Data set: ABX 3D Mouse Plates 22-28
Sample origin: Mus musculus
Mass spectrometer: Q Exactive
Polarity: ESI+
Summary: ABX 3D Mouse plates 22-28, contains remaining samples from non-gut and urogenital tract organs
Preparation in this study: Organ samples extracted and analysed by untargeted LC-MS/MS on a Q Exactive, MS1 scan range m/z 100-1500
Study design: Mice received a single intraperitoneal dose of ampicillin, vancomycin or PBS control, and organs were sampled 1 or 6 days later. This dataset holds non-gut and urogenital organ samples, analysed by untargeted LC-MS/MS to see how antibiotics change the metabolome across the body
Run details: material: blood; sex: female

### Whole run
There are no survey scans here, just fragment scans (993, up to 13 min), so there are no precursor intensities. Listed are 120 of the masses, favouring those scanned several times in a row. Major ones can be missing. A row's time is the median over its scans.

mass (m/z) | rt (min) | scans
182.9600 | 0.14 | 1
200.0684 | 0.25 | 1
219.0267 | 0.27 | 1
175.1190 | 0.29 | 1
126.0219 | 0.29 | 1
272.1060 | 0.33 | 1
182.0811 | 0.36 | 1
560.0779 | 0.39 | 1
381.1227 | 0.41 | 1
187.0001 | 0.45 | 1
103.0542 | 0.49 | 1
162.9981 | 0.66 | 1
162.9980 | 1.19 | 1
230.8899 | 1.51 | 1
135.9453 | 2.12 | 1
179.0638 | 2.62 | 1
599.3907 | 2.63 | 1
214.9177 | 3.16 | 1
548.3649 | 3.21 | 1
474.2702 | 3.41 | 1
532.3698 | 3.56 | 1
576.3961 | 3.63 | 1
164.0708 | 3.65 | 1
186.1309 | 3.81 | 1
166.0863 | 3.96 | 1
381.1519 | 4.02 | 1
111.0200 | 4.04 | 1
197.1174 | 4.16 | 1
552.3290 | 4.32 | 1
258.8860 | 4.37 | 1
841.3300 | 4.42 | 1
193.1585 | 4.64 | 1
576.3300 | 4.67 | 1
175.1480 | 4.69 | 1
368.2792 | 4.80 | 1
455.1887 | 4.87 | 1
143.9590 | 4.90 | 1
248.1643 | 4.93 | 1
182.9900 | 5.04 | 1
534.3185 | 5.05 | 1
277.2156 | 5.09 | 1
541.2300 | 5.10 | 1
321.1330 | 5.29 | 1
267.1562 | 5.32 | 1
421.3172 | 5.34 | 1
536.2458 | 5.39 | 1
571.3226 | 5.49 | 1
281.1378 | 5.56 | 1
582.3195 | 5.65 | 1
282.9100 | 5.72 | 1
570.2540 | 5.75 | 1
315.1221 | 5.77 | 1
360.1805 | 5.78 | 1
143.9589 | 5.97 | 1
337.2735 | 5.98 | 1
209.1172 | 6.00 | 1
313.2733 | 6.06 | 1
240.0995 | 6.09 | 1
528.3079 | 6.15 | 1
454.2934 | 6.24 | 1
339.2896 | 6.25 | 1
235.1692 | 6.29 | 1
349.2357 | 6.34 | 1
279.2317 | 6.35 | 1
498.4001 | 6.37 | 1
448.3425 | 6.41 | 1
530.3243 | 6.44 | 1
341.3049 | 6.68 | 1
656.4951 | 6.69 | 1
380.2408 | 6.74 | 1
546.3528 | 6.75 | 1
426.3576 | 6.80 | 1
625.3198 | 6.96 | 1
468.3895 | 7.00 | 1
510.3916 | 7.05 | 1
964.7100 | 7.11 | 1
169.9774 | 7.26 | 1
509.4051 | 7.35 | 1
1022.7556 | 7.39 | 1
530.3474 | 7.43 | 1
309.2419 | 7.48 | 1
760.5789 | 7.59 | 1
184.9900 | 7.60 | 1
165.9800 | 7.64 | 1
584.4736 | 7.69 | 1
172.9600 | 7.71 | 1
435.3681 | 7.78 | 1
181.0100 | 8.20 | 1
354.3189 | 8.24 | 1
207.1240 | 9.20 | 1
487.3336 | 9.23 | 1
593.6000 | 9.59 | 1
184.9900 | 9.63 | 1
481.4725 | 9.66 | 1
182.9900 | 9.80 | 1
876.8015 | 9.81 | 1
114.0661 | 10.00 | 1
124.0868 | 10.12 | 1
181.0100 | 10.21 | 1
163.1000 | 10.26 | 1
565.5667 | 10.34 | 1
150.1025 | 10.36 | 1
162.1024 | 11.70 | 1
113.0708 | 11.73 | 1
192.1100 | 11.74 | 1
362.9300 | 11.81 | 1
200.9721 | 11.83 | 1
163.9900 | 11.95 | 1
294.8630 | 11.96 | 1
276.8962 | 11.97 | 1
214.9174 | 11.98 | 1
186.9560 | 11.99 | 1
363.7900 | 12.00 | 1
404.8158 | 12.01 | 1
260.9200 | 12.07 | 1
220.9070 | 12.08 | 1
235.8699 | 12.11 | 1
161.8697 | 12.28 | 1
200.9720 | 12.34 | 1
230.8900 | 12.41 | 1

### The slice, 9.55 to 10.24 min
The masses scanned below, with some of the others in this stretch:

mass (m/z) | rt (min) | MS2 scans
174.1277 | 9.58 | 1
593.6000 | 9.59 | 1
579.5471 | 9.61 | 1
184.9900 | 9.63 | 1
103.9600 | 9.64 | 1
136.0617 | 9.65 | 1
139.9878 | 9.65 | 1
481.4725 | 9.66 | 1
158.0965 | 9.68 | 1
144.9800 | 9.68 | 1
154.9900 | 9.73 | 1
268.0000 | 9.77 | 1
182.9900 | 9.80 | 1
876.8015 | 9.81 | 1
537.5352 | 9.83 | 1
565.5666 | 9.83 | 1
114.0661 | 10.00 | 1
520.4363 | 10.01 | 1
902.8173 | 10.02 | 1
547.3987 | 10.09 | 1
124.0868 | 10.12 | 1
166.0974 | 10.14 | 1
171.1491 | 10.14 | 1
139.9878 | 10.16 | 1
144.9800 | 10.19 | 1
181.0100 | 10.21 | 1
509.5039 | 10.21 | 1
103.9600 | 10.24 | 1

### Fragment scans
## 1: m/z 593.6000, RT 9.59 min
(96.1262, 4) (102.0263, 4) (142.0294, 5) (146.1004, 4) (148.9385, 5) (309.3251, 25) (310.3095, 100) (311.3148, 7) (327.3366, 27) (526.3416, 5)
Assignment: Likely CCCCCCCCCCCCCCCCCC(=O)NCCNC(=O)CCCCCCCCCCCCCCCCC or a close isomer (C38H76N2O2, [M+H]+). (p = 0.75).
Peaks: 310.3095 C20H40NO+ | 327.3366 C20H43N2O+

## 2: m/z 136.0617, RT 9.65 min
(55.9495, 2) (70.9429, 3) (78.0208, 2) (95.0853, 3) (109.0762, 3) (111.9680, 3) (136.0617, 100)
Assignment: Tentative composition C5H6N5+.

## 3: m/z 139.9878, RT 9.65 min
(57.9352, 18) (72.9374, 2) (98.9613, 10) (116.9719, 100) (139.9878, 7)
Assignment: Reads as inorganic or metal-containing ion. (p = 0.80)

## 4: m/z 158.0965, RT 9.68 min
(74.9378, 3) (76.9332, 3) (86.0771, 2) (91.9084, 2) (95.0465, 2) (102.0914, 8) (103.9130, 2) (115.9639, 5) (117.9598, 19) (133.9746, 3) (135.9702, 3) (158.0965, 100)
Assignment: Reads as inorganic or metal-containing ion. (p = 0.80)

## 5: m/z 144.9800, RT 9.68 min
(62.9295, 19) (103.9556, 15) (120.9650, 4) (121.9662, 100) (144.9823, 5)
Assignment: Reads as inorganic or metal-containing ion. A better scan would help confirm this. (p = 0.78)

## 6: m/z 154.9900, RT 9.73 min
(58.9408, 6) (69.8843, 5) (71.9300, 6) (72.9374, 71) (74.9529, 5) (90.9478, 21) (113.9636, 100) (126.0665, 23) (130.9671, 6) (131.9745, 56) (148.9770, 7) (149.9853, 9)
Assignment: Reads as inorganic or metal-containing ion. (p = 0.80)

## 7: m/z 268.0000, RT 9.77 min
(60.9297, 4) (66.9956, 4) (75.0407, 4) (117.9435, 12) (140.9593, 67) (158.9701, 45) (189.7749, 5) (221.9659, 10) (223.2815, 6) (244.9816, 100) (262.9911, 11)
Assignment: Reads as inorganic or metal-containing ion. (p = 0.80)

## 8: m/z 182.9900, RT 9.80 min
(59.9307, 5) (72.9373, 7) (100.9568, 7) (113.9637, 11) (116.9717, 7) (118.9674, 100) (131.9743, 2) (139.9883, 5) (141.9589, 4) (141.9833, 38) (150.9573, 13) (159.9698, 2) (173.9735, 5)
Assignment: Reads as inorganic or metal-containing ion. (p = 0.80)

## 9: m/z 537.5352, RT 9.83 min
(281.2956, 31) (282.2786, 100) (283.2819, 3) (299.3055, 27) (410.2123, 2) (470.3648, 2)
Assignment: Likely N-[2-(hexadecanoylamino)ethyl]hexadecanamide, CCCCCCCCCCCCCCCC(=O)NCCNC(=O)CCCCCCCCCCCCCCC or a close isomer (C34H68N2O2, [M+H]+). (p = 0.73).
Peaks: 281.2956 C18H37N2+ | 282.2786 C18H36NO+ | 299.3055 C18H39N2O+

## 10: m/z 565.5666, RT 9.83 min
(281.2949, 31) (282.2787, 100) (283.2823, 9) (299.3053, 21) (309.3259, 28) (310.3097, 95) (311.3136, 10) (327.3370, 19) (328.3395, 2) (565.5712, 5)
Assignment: Likely N-[2-(hexadecanoylamino)ethyl]octadecanamide, CCCCCCCCCCCCCCCCCC(=O)NCCNC(=O)CCCCCCCCCCCCCCC or a close isomer (C36H72N2O2, [M+H]+). (p = 0.73). Likely class: Fatty Acyls.
Peaks: 281.2949 C18H37N2+ | 282.2787 C18H36NO+ | 299.3053 C18H39N2O+ | 309.3259 C20H41N2+ | 310.3097 C20H40NO+ | 327.3370 C20H43N2O+ | 565.5712 C36H73N2O2+ (precursor)

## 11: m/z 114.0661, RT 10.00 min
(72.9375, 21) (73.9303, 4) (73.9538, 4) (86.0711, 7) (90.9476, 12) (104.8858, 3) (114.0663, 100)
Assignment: The ion is C4H8N3O+. A better scan would help confirm this.

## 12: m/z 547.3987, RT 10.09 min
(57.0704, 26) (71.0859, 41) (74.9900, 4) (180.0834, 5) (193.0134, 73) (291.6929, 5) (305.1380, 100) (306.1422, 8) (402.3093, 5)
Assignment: Likely formula C33H54O6 ([M+H]+, ion C33H55O6+). (p = 1.00).
Peaks: 57.0704 C4H9+ | 71.0859 C5H11+ | 193.0134 C9H5O5+ | 305.1380 C17H21O5+

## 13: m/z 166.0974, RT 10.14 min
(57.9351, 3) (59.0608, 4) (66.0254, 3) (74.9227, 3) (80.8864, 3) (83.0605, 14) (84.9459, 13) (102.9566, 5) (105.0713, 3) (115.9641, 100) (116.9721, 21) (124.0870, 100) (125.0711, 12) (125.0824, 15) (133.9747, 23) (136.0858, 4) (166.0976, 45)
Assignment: The ion is C8H12N3O+. A better scan would help confirm this.

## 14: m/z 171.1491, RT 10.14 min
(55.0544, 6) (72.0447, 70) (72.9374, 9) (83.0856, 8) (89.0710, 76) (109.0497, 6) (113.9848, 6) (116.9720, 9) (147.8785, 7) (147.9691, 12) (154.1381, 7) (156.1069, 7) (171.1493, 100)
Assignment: [M+H]+ of C9H18N2O; best candidate, uncertain: 3-Cyclohexyl-1,1-dimethylurea, CN(C)C(=O)NC1CCCCC1. (p = 0.57).
Possible structures for C9H18N2O [M+H]+ (probability): 3-Cyclohexyl-1,1-dimethylurea, CN(C)C(=O)NC1CCCCC1, p=0.57 | none of these, p=0.43
Peaks: 55.0544 C4H7+ | 72.0447 C3H6NO+ (C6H13N lost) | 83.0856 C6H11+ (C3H8N2O lost) | 89.0710 C3H9N2O+ (C6H10 lost) | 171.1493 C9H19N2O+ (precursor)

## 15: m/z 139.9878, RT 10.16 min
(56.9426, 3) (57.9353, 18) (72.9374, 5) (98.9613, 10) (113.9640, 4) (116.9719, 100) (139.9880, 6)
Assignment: Reads as inorganic or metal-containing ion. (p = 0.80)

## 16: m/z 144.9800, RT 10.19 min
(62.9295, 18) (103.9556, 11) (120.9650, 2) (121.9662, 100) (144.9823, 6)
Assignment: Reads as inorganic or metal-containing ion. A better scan would help confirm this. (p = 0.78)

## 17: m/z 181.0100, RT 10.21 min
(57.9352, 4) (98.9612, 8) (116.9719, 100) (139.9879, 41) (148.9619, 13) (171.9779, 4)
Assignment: Reads as inorganic or metal-containing ion. (p = 0.80)

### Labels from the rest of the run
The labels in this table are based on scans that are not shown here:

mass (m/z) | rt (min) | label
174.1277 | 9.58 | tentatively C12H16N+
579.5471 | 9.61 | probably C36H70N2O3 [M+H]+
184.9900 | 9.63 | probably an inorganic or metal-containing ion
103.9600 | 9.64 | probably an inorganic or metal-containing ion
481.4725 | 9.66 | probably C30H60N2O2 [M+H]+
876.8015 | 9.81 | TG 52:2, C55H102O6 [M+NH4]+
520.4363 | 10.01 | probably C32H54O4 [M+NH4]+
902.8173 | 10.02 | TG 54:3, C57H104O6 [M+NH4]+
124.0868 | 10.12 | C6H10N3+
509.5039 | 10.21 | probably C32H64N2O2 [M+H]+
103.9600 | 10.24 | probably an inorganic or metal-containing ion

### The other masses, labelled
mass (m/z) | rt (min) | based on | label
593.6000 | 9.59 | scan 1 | likely CCCCCCCCCCCCCCCCCC(=O)NCCNC(=O)CCCCCCCCCCCCCCCCC or an isomer, C38H76N2O2 [M+H]+, usually a lab contaminant
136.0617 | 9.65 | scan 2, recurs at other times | tentatively C5H6N5+ (perhaps background, or a peak's tail)
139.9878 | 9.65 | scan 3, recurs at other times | probably an inorganic or metal-containing ion (perhaps background, or a peak's tail)
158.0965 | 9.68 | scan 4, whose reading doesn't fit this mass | unlabelled
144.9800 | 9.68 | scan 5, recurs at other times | probably an inorganic or metal-containing ion (perhaps background, or a peak's tail)
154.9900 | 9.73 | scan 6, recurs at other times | probably an inorganic or metal-containing ion (perhaps background, or a peak's tail)
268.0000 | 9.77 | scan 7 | probably an inorganic or metal-containing ion
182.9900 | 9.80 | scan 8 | probably an inorganic or metal-containing ion
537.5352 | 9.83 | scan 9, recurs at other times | likely N-[2-(hexadecanoylamino)ethyl]hexadecanamide or an isomer, C34H68N2O2 [M+H]+, usually a lab contaminant (perhaps background, or a peak's tail)
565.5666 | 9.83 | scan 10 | likely N-[2-(hexadecanoylamino)ethyl]octadecanamide or an isomer, C36H72N2O2 [M+H]+, usually a lab contaminant
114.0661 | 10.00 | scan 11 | probably C4H8N3O+
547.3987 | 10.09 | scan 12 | probably C33H54O6 [M+H]+
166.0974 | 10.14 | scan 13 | probably C8H12N3O+
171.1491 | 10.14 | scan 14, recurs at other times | tentatively 3-Cyclohexyl-1,1-dimethylurea, C9H18N2O [M+H]+ (perhaps background, or a peak's tail)
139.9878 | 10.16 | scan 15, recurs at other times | probably an inorganic or metal-containing ion (perhaps background, or a peak's tail)
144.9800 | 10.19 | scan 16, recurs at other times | probably an inorganic or metal-containing ion (perhaps background, or a peak's tail)
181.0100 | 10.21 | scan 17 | probably an inorganic or metal-containing ion